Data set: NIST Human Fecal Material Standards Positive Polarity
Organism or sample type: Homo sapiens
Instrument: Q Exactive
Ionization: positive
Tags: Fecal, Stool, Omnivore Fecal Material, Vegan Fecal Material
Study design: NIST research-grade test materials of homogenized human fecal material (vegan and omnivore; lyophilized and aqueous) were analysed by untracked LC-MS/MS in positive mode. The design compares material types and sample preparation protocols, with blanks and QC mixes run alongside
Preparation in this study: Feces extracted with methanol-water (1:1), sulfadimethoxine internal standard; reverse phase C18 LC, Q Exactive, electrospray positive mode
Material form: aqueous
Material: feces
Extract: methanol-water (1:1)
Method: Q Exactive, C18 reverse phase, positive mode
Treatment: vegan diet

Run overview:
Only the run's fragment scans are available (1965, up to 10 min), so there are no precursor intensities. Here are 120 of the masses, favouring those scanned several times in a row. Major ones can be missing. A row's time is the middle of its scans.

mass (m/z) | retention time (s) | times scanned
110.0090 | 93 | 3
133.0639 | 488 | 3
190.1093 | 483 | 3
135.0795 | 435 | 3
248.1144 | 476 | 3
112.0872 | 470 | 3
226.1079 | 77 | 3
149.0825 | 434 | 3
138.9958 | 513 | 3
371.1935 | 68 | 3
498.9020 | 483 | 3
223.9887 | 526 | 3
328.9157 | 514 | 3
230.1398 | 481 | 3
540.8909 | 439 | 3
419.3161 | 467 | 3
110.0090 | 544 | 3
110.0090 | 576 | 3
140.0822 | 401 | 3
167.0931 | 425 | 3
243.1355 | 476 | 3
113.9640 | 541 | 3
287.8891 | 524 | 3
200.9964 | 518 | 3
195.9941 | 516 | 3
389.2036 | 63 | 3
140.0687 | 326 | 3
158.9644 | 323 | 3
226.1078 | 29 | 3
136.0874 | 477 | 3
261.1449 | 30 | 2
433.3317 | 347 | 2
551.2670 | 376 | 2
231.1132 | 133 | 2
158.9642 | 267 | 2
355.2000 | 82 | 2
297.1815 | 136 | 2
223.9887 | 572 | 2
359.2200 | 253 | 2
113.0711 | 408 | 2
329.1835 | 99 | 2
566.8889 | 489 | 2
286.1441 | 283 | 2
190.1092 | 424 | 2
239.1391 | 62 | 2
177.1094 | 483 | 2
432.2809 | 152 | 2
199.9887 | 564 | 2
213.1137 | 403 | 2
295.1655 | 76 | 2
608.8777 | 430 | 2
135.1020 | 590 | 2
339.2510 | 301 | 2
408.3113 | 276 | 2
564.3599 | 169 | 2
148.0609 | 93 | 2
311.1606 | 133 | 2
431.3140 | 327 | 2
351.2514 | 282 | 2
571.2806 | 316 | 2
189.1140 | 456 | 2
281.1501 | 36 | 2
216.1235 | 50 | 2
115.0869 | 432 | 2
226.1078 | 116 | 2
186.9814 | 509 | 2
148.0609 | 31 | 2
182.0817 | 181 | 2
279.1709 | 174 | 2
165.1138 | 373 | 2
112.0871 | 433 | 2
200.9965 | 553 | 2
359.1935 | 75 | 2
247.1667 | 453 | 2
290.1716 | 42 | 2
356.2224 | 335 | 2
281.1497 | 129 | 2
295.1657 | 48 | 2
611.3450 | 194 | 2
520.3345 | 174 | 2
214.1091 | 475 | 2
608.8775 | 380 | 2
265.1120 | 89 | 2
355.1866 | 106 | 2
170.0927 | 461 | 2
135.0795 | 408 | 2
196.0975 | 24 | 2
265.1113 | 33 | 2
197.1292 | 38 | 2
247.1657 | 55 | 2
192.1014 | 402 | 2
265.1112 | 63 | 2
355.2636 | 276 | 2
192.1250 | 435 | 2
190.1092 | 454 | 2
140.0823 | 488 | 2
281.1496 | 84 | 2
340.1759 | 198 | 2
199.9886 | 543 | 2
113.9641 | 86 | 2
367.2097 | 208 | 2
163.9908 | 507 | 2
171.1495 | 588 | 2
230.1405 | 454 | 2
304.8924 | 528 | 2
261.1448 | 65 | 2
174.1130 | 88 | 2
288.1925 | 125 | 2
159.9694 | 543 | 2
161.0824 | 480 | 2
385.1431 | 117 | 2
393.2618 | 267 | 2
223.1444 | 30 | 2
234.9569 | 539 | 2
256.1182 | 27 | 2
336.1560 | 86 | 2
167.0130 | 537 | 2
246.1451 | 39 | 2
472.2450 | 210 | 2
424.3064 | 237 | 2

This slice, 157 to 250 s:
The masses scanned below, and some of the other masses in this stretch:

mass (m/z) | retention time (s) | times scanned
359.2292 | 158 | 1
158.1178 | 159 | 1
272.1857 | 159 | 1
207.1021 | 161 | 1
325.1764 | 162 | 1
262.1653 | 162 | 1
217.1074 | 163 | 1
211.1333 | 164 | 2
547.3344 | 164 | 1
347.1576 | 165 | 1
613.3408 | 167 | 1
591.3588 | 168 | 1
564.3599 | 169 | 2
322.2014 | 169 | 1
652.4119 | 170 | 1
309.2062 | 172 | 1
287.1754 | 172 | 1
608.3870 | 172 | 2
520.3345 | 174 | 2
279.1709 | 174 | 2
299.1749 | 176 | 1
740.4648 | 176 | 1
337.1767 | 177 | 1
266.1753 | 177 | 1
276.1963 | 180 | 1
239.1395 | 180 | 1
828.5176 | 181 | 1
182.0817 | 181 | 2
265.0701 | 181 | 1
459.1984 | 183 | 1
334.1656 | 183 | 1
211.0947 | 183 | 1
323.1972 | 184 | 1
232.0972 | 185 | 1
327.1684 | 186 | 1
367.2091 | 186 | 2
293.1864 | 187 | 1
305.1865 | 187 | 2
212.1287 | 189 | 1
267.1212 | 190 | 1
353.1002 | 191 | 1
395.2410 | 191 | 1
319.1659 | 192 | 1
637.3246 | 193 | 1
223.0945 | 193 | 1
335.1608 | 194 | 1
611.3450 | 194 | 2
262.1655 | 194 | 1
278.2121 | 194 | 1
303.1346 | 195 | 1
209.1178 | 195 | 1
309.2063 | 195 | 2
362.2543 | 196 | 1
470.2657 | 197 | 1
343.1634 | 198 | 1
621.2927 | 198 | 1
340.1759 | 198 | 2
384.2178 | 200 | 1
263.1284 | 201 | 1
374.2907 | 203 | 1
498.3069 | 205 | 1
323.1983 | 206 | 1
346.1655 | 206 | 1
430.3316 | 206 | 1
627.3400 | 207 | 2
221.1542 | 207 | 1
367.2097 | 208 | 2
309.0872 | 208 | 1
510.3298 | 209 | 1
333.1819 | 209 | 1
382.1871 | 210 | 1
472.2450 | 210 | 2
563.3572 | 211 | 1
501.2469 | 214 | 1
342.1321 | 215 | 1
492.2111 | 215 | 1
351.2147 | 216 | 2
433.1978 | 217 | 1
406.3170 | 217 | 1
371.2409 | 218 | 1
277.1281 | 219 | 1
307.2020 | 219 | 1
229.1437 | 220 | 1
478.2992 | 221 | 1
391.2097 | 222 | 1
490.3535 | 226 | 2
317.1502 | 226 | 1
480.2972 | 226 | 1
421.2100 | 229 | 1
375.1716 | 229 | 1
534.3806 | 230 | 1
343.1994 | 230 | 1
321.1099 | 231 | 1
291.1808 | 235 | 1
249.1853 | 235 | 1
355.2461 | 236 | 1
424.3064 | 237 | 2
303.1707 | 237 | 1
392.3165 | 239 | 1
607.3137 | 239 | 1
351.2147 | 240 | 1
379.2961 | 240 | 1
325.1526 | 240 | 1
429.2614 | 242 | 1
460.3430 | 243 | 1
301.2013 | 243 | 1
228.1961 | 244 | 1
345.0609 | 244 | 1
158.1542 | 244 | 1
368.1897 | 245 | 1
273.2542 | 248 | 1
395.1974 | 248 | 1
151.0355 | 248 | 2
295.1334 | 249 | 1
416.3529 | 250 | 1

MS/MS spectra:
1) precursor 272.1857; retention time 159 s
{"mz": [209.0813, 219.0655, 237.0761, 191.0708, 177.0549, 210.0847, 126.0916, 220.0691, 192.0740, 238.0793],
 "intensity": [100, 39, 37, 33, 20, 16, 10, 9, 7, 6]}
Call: By mass alone: 126.0916 C7H12NO+.

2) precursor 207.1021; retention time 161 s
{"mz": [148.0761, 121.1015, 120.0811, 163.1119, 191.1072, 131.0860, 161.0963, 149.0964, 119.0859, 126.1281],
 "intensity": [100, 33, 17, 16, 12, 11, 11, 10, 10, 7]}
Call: Neutral losses: CO2 to 163.1119, CH2O2 to 161.0963, C3H2O3 to 121.1015. By mass alone: 163.1119 C11H15O+, 149.0964 C10H13O+, 131.0860 C10H11+, 121.1015 C9H13+, 119.0859 C9H11+.

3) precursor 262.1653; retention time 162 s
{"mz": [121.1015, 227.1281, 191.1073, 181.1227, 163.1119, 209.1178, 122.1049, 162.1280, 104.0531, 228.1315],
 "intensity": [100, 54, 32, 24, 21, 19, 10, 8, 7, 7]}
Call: Likely formula C12H20O5 ([M+NH4]+, ion C12H24NO5+).
Peak formulas, by exact mass: m/z 121.1015 C9H13+; m/z 162.1280 C11H16N+; m/z 163.1119 C11H15O+; m/z 181.1227 C11H17O2+; m/z 191.1073 C12H15O2+; m/z 209.1178 C12H17O3+; m/z 227.1281 C12H19O4+

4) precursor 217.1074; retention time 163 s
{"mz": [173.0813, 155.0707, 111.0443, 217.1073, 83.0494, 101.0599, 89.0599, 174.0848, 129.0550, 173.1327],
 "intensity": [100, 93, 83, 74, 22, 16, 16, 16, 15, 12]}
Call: [M+H]+ of C10H16O5; best candidate, uncertain: Lactone G (AA-DEG), O=C1CCCCC(=O)OCCOCCO1.
Peak formulas, by exact mass: m/z 83.0494 C5H7O+; m/z 89.0599 C4H9O2+; m/z 101.0599 C5H9O2+; m/z 111.0443 C6H7O2+; m/z 129.0550 C6H9O3+; m/z 155.0707 C8H11O3+; m/z 173.0813 C8H13O4+; m/z 217.1073 C10H17O5+ precursor
Possible structures for C10H16O5 [M+H]+ (probability): Lactone G (AA-DEG), O=C1CCCCC(=O)OCCOCCO1, p=60%; none of these, p=40%

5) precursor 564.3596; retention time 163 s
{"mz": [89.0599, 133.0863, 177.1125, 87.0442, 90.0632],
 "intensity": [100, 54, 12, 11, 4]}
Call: Neutral formula C24H50O13 ([M+NH4]+); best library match dodecaethylene glycol, SMILES OCCOCCOCCOCCOCCOCCOCCOCCOCCOCCOCCOCCO.
Peak formulas, by exact mass: m/z 87.0442 C4H7O2+; m/z 89.0599 C4H9O2+; m/z 133.0863 C6H13O3+; m/z 177.1125 C8H17O4+

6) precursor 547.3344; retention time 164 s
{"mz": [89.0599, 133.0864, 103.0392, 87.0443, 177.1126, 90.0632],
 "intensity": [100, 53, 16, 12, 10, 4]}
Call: Elutes with scan 5, and the two masses fit one molecule, C24H50O13, as [M+NH4]+ there and [M+H]+ here. Likely dodecaethylene glycol, OCCOCCOCCOCCOCCOCCOCCOCCOCCOCCOCCOCCO (C24H50O13, [M+H]+). Class: Organooxygen compounds.
Peak formulas, by exact mass: m/z 87.0443 C4H7O2+; m/z 89.0599 C4H9O2+; m/z 103.0392 C4H7O3+; m/z 133.0864 C6H13O3+; m/z 177.1126 C8H17O4+
Possible structures for C24H50O13 [M+H]+ (probability): dodecaethylene glycol, OCCOCCOCCOCCOCCOCCOCCOCCOCCOCCOCCOCCO, p=83%; none of these, p=17%

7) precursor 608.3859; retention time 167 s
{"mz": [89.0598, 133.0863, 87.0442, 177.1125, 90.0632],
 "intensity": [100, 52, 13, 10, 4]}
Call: [M+NH4]+ of C26H54O14. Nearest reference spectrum HO-PEG13-OH, OCCOCCOCCOCCOCCOCCOCCOCCOCCOCCOCCOCCOCCO; the fit is partial, so an isomer is as likely.
Peak formulas, by exact mass: m/z 87.0442 C4H7O2+; m/z 89.0598 C4H9O2+; m/z 133.0863 C6H13O3+; m/z 177.1125 C8H17O4+

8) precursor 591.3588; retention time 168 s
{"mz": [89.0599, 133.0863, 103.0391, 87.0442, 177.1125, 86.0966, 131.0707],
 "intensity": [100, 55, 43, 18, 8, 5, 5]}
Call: Appears at about the same time as scan 7, and the two masses fit one molecule, C26H54O14, as [M+NH4]+ there and [M+H]+ here. Level 3: C26H54O14 | [M+H]+ | HO-PEG13-OH or isomer | OCCOCCOCCOCCOCCOCCOCCOCCOCCOCCOCCOCCOCCO.
Peak formulas, by exact mass: m/z 87.0442 C4H7O2+; m/z 89.0599 C4H9O2+; m/z 131.0707 C6H11O3+; m/z 133.0863 C6H13O3+; m/z 177.1125 C8H17O4+

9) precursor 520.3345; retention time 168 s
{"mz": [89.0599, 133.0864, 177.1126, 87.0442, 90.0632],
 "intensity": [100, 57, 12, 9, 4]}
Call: undecaethylene glycol, C22H46O12, [M+NH4]+, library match (level 2). SMILES O(CCOCCOCCOCCO)CCOCCOCCOCCOCCOCCOCCO.
Peak formulas, by exact mass: m/z 87.0442 C4H7O2+; m/z 89.0599 C4H9O2+; m/z 133.0864 C6H13O3+; m/z 177.1126 C8H17O4+

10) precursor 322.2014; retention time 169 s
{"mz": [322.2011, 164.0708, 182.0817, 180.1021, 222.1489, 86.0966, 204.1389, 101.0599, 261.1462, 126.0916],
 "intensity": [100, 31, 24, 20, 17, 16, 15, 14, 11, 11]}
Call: Tentative composition C18H28NO4+.
Peak formulas, by exact mass: m/z 86.0966 C5H12N+; m/z 101.0599 C5H9O2+; m/z 126.0916 C7H12NO+; m/z 164.0708 C9H10NO2+; m/z 180.1021 C10H14NO2+; m/z 182.0817 C9H12NO3+; m/z 204.1389 C13H18NO+; m/z 222.1489 C13H20NO2+; m/z 322.2011 C18H28NO4+ precursor

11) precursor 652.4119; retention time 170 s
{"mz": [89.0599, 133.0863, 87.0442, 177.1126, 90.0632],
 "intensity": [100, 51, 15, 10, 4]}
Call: C28H58O15, [M+NH4]+: HO-PEG14-OH or an isomer (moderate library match). OCCOCCOCCOCCOCCOCCOCCOCCOCCOCCOCCOCCOCCOCCO.
Peak formulas, by exact mass: m/z 87.0442 C4H7O2+; m/z 89.0599 C4H9O2+; m/z 133.0863 C6H13O3+; m/z 177.1126 C8H17O4+

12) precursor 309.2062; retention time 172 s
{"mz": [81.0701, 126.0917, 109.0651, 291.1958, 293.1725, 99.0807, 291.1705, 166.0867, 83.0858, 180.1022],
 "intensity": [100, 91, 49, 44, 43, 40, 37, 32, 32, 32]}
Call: Neutral losses: H2O to 291.1958. By mass alone: 109.0651 C7H9O+, 99.0807 C6H11O+, 83.0858 C6H11+, 81.0701 C6H9+.

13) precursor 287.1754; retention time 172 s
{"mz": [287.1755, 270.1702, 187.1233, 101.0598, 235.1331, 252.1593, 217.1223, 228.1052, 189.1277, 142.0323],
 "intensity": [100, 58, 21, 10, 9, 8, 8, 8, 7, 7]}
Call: By mass alone: 101.0598 C5H9O2+.

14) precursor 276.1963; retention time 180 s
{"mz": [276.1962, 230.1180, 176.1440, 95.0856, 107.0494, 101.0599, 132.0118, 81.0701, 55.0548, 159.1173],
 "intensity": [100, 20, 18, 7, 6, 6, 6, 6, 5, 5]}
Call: Tentative composition C17H26NO2+.
Peak formulas, by exact mass: m/z 55.0548 C4H7+; m/z 81.0701 C6H9+; m/z 95.0856 C7H11+; m/z 101.0599 C5H9O2+; m/z 107.0494 C7H7O+; m/z 159.1173 C12H15+; m/z 176.1440 C12H18N+; m/z 276.1962 C17H26NO2+ precursor

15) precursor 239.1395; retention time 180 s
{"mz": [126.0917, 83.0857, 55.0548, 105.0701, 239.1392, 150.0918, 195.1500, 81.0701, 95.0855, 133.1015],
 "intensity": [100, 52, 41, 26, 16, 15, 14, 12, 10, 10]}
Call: Tentative composition C12H19N2O3+. This scan alone may not settle the call.
Peak formulas, by exact mass: m/z 55.0548 C4H7+; m/z 81.0701 C6H9+; m/z 83.0857 C6H11+; m/z 95.0855 C7H11+; m/z 105.0701 C8H9+; m/z 126.0917 C7H12NO+; m/z 133.1015 C10H13+; m/z 150.0918 C9H12NO+; m/z 195.1500 C11H19N2O+; m/z 239.1392 C12H19N2O3+ precursor
Possible structures for C12H18N2O3 [M+H]+ (probability): CCC1(C(C)C=C(C)C)C(=O)NC(=O)NC1=O, p=10%; C=C(C)CC1(C(C)CC)C(=O)NC(=O)NC1=O, p=8%; CCC1(C(C)=CC(C)C)C(=O)NC(=O)NC1=O, p=6%; none of these, p=76%

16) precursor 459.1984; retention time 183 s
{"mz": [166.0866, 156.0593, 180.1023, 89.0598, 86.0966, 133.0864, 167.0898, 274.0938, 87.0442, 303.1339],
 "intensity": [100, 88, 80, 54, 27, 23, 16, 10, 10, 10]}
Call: By mass alone: 166.0866 C9H12NO2+, 133.0864 C6H13O3+, 89.0598 C4H9O2+, 87.0442 C4H7O2+, 86.0966 C5H12N+. Possible markers: 133.0864 (polyethylene glycol unit), 89.0598 (polyethylene glycol unit), 86.0966 (leucine or isoleucine immonium).

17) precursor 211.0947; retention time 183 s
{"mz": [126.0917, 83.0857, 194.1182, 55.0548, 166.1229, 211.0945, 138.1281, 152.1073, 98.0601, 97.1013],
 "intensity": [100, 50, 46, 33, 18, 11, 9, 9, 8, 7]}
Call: Tentative composition C9H16NaO4+. Much of the strong signal is not assigned to this ion.

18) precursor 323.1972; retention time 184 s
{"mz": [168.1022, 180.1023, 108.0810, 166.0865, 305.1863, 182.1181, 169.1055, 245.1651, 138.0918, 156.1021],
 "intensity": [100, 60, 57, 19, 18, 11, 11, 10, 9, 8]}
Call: Tentative composition C17H27N2O4+.
Peak formulas, by exact mass: m/z 108.0810 C7H10N+; m/z 138.0918 C8H12NO+; m/z 156.1021 C8H14NO2+; m/z 166.0865 C9H12NO2+; m/z 168.1022 C9H14NO2+; m/z 180.1023 C10H14NO2+; m/z 182.1181 C10H16NO2+; m/z 245.1651 C15H21N2O+; m/z 305.1863 C17H25N2O3+

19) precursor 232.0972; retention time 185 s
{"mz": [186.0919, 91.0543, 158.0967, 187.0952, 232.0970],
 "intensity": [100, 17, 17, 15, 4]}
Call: Likely formula C13H13NO3 ([M+H]+, ion C13H14NO3+).
Peak formulas, by exact mass: m/z 91.0543 C7H7+; m/z 158.0967 C11H12N+; m/z 186.0919 C12H12NO+; m/z 232.0970 C13H14NO3+ precursor

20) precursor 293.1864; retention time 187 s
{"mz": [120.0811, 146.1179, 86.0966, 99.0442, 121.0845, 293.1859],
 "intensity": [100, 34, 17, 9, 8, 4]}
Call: Likely formula C16H24N2O3 ([M+H]+, ion C16H25N2O3+). Class: Carboxylic acids and derivatives.
Peak formulas, by exact mass: m/z 86.0966 C5H12N+; m/z 99.0442 C5H7O2+; m/z 120.0811 C8H10N+; m/z 146.1179 C7H16NO2+; m/z 293.1859 C16H25N2O3+ precursor
Possible structures for C16H24N2O3 [M+H]+ (probability): COC(=O)C(CC(C)C)NC(=O)C(N)Cc1ccccc1, p=20%; none of these, p=80%

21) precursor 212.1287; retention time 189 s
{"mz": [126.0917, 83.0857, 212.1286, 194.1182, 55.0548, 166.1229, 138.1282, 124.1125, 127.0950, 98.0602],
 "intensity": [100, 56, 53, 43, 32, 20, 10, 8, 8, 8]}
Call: Likely formula C11H17NO3 ([M+H]+, ion C11H18NO3+).
Peak formulas, by exact mass: m/z 55.0548 C4H7+; m/z 83.0857 C6H11+; m/z 98.0602 C5H8NO+; m/z 124.1125 C8H14N+; m/z 126.0917 C7H12NO+; m/z 138.1282 C9H16N+; m/z 166.1229 C10H16NO+; m/z 194.1182 C11H16NO2+; m/z 212.1286 C11H18NO3+ precursor

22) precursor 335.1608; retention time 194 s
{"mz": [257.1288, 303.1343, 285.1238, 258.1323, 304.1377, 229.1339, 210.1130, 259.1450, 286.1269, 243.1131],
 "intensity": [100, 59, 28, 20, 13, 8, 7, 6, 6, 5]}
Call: Likely formula C17H22N2O5 ([M+H]+, ion C17H23N2O5+).
Peak formulas, by exact mass: m/z 210.1130 C11H16NO3+; m/z 229.1339 C14H17N2O+; m/z 243.1131 C14H15N2O2+; m/z 257.1288 C15H17N2O2+; m/z 259.1450 C15H19N2O2+; m/z 285.1238 C16H17N2O3+; m/z 303.1343 C16H19N2O4+

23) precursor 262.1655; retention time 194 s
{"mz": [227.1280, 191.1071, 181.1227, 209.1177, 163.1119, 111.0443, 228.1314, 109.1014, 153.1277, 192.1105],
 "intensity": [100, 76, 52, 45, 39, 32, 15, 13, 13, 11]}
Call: Likely formula C12H20O5 ([M+NH4]+, ion C12H24NO5+).
Peak formulas, by exact mass: m/z 109.1014 C8H13+; m/z 111.0443 C6H7O2+; m/z 153.1277 C10H17O+; m/z 163.1119 C11H15O+; m/z 181.1227 C11H17O2+; m/z 191.1071 C12H15O2+; m/z 209.1177 C12H17O3+; m/z 227.1280 C12H19O4+

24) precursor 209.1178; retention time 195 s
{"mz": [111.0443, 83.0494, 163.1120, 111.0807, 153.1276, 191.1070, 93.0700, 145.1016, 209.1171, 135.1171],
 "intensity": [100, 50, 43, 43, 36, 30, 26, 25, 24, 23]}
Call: Elutes with scan 23, and together they fit one molecule, C12H20O5, as [M+NH4]+ there and [M+H-2H2O]+ here. So this ion is probably C12H17O3+.
Peak formulas, by exact mass: m/z 83.0494 C5H7O+; m/z 93.0700 C7H9+; m/z 111.0443 C6H7O2+; m/z 111.0807 C7H11O+; m/z 135.1171 C10H15+; m/z 145.1016 C11H13+; m/z 153.1276 C10H17O+; m/z 163.1120 C11H15O+; m/z 191.1070 C12H15O2+; m/z 209.1171 C12H17O3+ precursor

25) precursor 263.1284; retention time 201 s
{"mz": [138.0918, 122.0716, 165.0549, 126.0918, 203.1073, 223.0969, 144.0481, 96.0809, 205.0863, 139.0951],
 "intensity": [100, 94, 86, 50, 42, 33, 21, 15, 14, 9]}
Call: Likely formula C15H18O4 ([M+H]+, ion C15H19O4+).

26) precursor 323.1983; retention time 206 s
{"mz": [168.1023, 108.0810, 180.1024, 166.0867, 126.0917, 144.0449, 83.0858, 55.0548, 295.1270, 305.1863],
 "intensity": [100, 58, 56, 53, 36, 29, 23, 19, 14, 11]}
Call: By mass alone: 168.1023 C9H14NO2+, 166.0867 C9H12NO2+, 126.0917 C7H12NO+, 108.0810 C7H10N+, 83.0858 C6H11+, 55.0548 C4H7+.

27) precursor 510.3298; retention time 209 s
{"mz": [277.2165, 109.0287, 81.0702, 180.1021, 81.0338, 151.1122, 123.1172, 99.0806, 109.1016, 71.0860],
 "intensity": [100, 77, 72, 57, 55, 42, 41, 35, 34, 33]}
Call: Tentative composition C24H48NO10+. This scan alone may not settle the call.
Peak formulas, by exact mass: m/z 71.0860 C5H11+; m/z 81.0338 C5H5O+; m/z 81.0702 C6H9+; m/z 99.0806 C6H11O+; m/z 109.0287 C6H5O2+; m/z 109.1016 C8H13+; m/z 123.1172 C9H15+; m/z 151.1122 C10H15O+; m/z 180.1021 C10H14NO2+; m/z 277.2165 C18H29O2+

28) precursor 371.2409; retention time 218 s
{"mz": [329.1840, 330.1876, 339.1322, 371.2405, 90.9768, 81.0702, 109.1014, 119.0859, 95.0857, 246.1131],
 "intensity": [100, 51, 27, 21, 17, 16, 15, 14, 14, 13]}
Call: The ion is C18H36NaO6+. This ion alone may not settle the call. Much of the strong signal is not assigned to this ion.

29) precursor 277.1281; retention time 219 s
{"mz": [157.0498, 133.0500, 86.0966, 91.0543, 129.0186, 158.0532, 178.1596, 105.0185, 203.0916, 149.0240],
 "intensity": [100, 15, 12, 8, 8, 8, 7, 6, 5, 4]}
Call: By mass alone: 157.0498 C7H9O4+, 133.0500 C5H9O4+, 129.0186 C5H5O4+, 105.0185 C3H5O4+, 86.0966 C5H12N+.

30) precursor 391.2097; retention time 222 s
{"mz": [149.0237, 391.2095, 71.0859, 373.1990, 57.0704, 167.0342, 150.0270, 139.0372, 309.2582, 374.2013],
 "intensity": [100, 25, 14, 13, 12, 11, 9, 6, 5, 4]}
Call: Tentative composition C20H32NaO6+.
Peak formulas, by exact mass: m/z 57.0704 C4H9+; m/z 71.0859 C5H11+; m/z 139.0372 C5H8NaO3+; m/z 149.0237 C8H5O3+; m/z 167.0342 C8H7O4+; m/z 373.1990 C20H30NaO5+; m/z 391.2095 C20H32NaO6+ precursor

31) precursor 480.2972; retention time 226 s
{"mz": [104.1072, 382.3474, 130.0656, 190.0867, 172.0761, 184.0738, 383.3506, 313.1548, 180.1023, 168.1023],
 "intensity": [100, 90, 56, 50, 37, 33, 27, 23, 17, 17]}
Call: By mass alone: 168.1023 C9H14NO2+, 130.0656 C9H8N+, 104.1072 C5H14NO+. Possible markers: 130.0656 (indole methylene), 104.1072 (choline).

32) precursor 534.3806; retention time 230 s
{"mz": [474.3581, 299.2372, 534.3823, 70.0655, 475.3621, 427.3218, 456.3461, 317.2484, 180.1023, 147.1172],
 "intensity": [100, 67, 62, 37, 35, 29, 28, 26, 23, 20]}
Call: Tentative formulas, best first: C31H52NO6+, score 0.47. By mass alone: 147.1172 C11H15+, 70.0655 C4H8N+. Possible markers: 70.0655 (proline immonium).

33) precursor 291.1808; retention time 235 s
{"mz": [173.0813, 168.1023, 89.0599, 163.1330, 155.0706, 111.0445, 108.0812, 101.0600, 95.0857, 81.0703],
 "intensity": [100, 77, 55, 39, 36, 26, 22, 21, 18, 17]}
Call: Likely formula C14H26O6 ([M+H]+, ion C14H27O6+).
Peak formulas, by exact mass: m/z 81.0703 C6H9+; m/z 89.0599 C4H9O2+; m/z 95.0857 C7H11+; m/z 101.0600 C5H9O2+; m/z 111.0445 C6H7O2+; m/z 155.0706 C8H11O3+; m/z 163.1330 C8H19O3+; m/z 173.0813 C8H13O4+
Possible structures for C14H26O6 [M+H]+ (probability): 6-[2-(2-butoxyethoxy)ethoxy]-6-oxohexanoic acid, CCCCOCCOCCOC(=O)CCCCC(=O)O, p=46%; none of these, p=54%

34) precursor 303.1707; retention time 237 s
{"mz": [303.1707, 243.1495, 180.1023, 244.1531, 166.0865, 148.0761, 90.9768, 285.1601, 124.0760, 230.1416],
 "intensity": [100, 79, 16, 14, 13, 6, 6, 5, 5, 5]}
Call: [M+H]+ of C17H22N2O3; a weak lead is CCC1=C(C)C(=O)NC1=Cc1[nH]c(C)c(CCC(=O)O)c1C or something close to it.
Peak formulas, by exact mass: m/z 124.0760 C7H10NO+; m/z 148.0761 C9H10NO+; m/z 166.0865 C9H12NO2+; m/z 180.1023 C10H14NO2+; m/z 243.1495 C15H19N2O+; m/z 285.1601 C17H21N2O2+; m/z 303.1707 C17H23N2O3+ precursor
Possible structures for C17H22N2O3 [M+H]+ (probability): CCC1=C(C)C(=O)NC1=Cc1[nH]c(C)c(CCC(=O)O)c1C, p=29%; CCC1=C(CC)C(=Cc2[nH]cc(CCC(=O)O)c2C)NC1=O, p=5%; CCC1=C(C)C(=O)NC1=Cc1cc(C)c(CCCC(=O)O)[nH]1, p=4%; none of these, p=62%

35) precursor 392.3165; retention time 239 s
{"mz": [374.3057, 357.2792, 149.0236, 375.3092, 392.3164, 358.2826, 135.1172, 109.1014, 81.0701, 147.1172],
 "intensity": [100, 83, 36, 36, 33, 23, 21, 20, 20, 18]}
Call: [M+H]+ of C24H41NO3; a weak lead is CC(CCC(=O)O)C1CCC2C3C(O)CC4CC(N)CCC4(C)C3CCC12C or something close to it. Class: Steroids and steroid derivatives.
Peak formulas, by exact mass: m/z 81.0701 C6H9+; m/z 109.1014 C8H13+; m/z 135.1172 C10H15+; m/z 147.1172 C11H15+; m/z 149.0236 C8H5O3+; m/z 357.2792 C24H37O2+; m/z 374.3057 C24H40NO2+; m/z 392.3164 C24H42NO3+ precursor
Possible structures for C24H41NO3 [M+H]+ (probability): CC(CCC(=O)O)C1CCC2C3C(O)CC4CC(N)CCC4(C)C3CCC12C, p=12%; CC(CCC(=O)O)C1CCC2C3CCC4CC(N)CCC4(C)C3CC(O)C12C, p=8%; none of these, p=80%

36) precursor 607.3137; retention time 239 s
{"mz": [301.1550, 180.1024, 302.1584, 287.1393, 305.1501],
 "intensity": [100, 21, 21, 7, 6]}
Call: Tentative composition C33H43N4O7+.
Peak formulas, by exact mass: m/z 180.1024 C10H14NO2+; m/z 287.1393 C16H19N2O3+; m/z 301.1550 C17H21N2O3+; m/z 305.1501 C16H21N2O4+

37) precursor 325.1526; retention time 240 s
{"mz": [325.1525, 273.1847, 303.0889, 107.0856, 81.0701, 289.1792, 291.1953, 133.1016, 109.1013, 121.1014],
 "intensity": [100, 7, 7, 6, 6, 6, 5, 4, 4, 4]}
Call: Comes out with scan 34, and the two masses fit one molecule, C17H22N2O3, as [M+H]+ there and [M+Na]+ here. So this ion is probably C17H22N2NaO3+.
Peak formulas, by exact mass: m/z 81.0701 C6H9+; m/z 107.0856 C8H11+; m/z 109.1013 C8H13+; m/z 121.1014 C9H13+; m/z 133.1016 C10H13+; m/z 325.1525 C17H22N2NaO3+ precursor

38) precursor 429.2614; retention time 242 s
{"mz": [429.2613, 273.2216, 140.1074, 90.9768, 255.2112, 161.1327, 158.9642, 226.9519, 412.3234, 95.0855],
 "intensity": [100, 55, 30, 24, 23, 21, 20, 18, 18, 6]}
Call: Tentative composition C24H38NaO5+. This scan alone may not settle the call.

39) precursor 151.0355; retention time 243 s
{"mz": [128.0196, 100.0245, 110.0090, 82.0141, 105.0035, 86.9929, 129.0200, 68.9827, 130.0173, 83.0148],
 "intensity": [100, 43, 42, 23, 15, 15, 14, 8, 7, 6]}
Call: Reads as magnesium adduct ion (MgC5H7N2O2+).

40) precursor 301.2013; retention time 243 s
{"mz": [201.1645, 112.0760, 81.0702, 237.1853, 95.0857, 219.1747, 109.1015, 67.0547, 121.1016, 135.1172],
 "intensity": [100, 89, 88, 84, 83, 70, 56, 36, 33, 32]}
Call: Neutral losses: CH2O2 + H2O to 237.1853. By mass alone: 135.1172 C10H15+, 121.1016 C9H13+, 112.0760 C6H10NO+, 109.1015 C8H13+, 95.0857 C7H11+, 81.0702 C6H9+, 67.0547 C5H7+.

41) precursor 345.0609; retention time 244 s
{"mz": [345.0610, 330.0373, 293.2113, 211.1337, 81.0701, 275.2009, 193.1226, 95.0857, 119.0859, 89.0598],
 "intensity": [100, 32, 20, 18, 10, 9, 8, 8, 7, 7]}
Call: The ion is C17H13O8+. This scan alone may not settle the call.

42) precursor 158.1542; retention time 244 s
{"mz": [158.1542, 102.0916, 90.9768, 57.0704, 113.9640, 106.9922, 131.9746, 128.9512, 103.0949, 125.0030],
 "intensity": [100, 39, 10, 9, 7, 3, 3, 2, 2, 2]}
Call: Likely formula C9H19NO ([M+H]+, ion C9H20NO+).
Peak formulas, by exact mass: m/z 57.0704 C4H9+; m/z 102.0916 C5H12NO+; m/z 158.1542 C9H20NO+ precursor
Possible structures for C9H19NO [M+H]+ (probability): N-(2-methylpropyl)pentanamide, CCCCC(=O)NCC(C)C, p=11%; 3-methyl-N-(2-methylpropyl)butanamide, CC(C)CNC(=O)CC(C)C, p=8%; N,N-dibutylformamide, CCCCN(C=O)CCCC, p=4%; none of these, p=77%

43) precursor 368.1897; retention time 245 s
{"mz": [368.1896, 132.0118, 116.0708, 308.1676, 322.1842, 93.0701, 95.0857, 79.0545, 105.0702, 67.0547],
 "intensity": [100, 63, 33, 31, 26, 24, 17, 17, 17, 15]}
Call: Likely formula C19H29NO4S ([M+H]+, ion C19H30NO4S+).
Peak formulas, by exact mass: m/z 67.0547 C5H7+; m/z 79.0545 C6H7+; m/z 93.0701 C7H9+; m/z 95.0857 C7H11+; m/z 105.0702 C8H9+; m/z 116.0708 C5H10NO2+; m/z 132.0118 C4H6NO2S+; m/z 322.1842 C18H28NO2S+; m/z 368.1896 C19H30NO4S+ precursor

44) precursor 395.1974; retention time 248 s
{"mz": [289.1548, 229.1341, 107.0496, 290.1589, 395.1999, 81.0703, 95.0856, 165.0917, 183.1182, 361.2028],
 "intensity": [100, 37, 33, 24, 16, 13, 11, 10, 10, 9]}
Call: Tentative composition C23H27N2O4+.
Peak formulas, by exact mass: m/z 81.0703 C6H9+; m/z 95.0856 C7H11+; m/z 107.0496 C7H7O+; m/z 165.0917 C10H13O2+; m/z 183.1182 C14H15+; m/z 229.1341 C14H17N2O+; m/z 289.1548 C16H21N2O3+; m/z 395.1999 C23H27N2O4+ precursor

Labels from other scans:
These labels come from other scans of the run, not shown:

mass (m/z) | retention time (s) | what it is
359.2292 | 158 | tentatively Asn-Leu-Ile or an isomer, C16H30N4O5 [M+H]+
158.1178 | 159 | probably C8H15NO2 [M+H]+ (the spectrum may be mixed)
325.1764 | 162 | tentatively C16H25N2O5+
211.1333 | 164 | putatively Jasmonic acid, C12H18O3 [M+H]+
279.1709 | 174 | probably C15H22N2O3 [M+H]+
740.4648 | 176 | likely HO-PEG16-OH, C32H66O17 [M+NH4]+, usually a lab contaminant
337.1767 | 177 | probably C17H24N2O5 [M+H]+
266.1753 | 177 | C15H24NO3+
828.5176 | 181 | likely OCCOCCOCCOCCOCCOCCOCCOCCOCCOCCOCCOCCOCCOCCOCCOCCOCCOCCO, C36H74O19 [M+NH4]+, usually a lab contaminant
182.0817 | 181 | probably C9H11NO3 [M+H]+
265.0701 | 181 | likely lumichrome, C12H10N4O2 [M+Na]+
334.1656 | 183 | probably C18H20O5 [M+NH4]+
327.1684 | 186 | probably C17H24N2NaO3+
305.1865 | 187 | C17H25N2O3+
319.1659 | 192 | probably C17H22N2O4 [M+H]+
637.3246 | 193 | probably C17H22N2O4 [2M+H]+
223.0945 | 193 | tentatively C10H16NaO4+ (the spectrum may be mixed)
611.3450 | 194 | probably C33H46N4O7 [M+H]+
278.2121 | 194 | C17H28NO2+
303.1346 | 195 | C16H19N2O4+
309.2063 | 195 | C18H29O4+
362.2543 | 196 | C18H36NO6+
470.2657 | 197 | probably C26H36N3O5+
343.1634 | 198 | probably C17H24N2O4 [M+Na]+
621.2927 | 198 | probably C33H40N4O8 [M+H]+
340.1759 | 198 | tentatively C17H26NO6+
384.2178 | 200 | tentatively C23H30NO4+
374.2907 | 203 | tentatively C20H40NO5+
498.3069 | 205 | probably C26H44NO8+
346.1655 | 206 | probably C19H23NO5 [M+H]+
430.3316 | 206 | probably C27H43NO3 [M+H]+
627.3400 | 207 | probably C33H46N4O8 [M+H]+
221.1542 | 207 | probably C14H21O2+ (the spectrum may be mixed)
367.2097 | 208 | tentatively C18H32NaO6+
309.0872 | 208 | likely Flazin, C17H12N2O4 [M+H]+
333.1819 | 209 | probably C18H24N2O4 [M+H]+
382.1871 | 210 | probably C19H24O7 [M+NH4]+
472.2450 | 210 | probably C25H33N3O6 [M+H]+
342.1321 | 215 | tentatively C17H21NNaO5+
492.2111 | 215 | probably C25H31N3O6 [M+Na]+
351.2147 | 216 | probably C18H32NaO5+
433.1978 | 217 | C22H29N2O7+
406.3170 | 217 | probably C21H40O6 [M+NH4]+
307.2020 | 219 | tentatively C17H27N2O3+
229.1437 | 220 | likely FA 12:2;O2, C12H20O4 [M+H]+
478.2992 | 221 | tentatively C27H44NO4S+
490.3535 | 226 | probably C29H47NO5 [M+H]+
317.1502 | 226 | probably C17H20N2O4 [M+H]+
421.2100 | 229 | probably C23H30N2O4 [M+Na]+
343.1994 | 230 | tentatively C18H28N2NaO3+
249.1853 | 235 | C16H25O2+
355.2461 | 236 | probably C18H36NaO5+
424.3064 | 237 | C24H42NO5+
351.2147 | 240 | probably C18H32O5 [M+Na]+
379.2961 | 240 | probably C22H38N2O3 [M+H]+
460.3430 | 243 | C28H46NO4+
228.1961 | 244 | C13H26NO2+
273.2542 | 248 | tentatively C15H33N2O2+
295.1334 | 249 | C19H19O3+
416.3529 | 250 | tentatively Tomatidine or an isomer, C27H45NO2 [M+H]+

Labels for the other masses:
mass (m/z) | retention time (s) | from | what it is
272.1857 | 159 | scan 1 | unknown
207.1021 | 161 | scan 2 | unknown
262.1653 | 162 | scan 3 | probably C12H20O5 [M+NH4]+
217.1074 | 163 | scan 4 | tentatively Lactone G (AA-DEG), C10H16O5 [M+H]+, usually a lab contaminant
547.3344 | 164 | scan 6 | likely dodecaethylene glycol, C24H50O13 [M+H]+, usually a lab contaminant
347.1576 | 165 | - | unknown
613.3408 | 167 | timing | probably [M+Na]+ of the molecule that gives 591.3588 (tentatively HO-PEG13-OH or an isomer), usually a lab contaminant
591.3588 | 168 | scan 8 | tentatively HO-PEG13-OH or an isomer, C26H54O14 [M+H]+, usually a lab contaminant
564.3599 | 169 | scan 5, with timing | probably [M+NH4]+ of the molecule that gives 547.3344 (likely dodecaethylene glycol), usually a lab contaminant
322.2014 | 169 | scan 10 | tentatively C18H28NO4+
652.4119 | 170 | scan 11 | tentatively HO-PEG14-OH or an isomer, C28H58O15 [M+NH4]+, usually a lab contaminant
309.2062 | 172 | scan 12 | unknown
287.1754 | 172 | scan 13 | unknown
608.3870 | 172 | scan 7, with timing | probably [M+NH4]+ of the molecule that gives 591.3588 (tentatively HO-PEG13-OH or an isomer), usually a lab contaminant
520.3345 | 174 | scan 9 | putatively undecaethylene glycol, C22H46O12 [M+NH4]+, usually a lab contaminant
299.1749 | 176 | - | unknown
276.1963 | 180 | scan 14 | tentatively C17H26NO2+
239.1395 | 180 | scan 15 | tentatively C12H19N2O3+
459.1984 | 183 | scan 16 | unknown
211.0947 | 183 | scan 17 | tentatively C9H16NaO4+ (the spectrum may be mixed)
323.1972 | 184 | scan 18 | tentatively C17H27N2O4+
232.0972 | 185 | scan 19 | probably C13H13NO3 [M+H]+
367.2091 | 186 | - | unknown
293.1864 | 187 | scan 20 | probably C16H24N2O3 [M+H]+
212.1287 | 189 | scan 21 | probably C11H17NO3 [M+H]+
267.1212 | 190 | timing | probably [M+Na]+ of the molecule that gives 262.1655 (C12H20O5)
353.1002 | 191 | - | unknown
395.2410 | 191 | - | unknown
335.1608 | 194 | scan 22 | probably C17H22N2O5 [M+H]+
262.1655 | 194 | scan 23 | probably C12H20O5 [M+NH4]+
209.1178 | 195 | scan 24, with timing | probably [M+H-2H2O]+ of the molecule that gives 262.1655 (C12H20O5)
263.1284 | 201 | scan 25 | probably C15H18O4 [M+H]+
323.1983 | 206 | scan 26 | unknown
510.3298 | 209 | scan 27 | tentatively C24H48NO10+
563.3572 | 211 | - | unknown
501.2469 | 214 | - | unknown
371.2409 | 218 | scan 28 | probably C18H36NaO6+ (the spectrum may be mixed)
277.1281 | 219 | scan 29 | unknown
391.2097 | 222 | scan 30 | tentatively C20H32NaO6+
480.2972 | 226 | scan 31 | unknown
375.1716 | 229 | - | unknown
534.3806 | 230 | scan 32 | unknown
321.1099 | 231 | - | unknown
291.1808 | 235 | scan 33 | probably C14H26O6 [M+H]+
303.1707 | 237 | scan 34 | tentatively CCC1=C(C)C(=O)NC1=Cc1[nH]c(C)c(CCC(=O)O)c1C or an isomer, C17H22N2O3 [M+H]+
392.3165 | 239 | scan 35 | tentatively CC(CCC(=O)O)C1CCC2C3C(O)CC4CC(N)CCC4(C)C3CCC12C or an isomer, C24H41NO3 [M+H]+
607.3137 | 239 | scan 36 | tentatively C33H43N4O7+
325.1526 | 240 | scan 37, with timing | probably [M+Na]+ of the molecule that gives 303.1707 (tentatively CCC1=C(C)C(=O)NC1=Cc1[nH]c(C)c(CCC(=O)O)c1C or an isomer)
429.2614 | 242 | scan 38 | tentatively C24H38NaO5+
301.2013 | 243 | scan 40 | unknown
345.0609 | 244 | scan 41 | probably C17H13O8+
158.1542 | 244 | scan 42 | probably C9H19NO [M+H]+
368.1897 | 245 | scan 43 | probably C19H29NO4S [M+H]+
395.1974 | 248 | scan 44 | tentatively C23H27N2O4+
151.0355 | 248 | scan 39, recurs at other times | probably a magnesium adduct ion (perhaps background, or a peak's tail)

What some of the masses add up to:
- At 164 s, 2 masses probably come from one molecule, likely dodecaethylene glycol (C24H50O13), usually a lab contaminant: 547.3344 [M+H]+ and 564.3599 [M+NH4]+.
- At 168 s, 3 masses probably come from one molecule, tentatively HO-PEG13-OH or an isomer (C26H54O14), usually a lab contaminant: 591.3588 [M+H]+, 613.3408 [M+Na]+ and 608.3870 [M+NH4]+.
- At 194 s, 3 masses probably come from one molecule, C12H20O5: 262.1655 [M+NH4]+, 267.1212 [M+Na]+ and 209.1178 [M+H-2H2O]+.
- At 237 s, 2 masses probably come from one molecule, tentatively CCC1=C(C)C(=O)NC1=Cc1[nH]c(C)c(CCC(=O)O)c1C or an isomer (C17H22N2O3): 303.1707 [M+H]+ and 325.1526 [M+Na]+.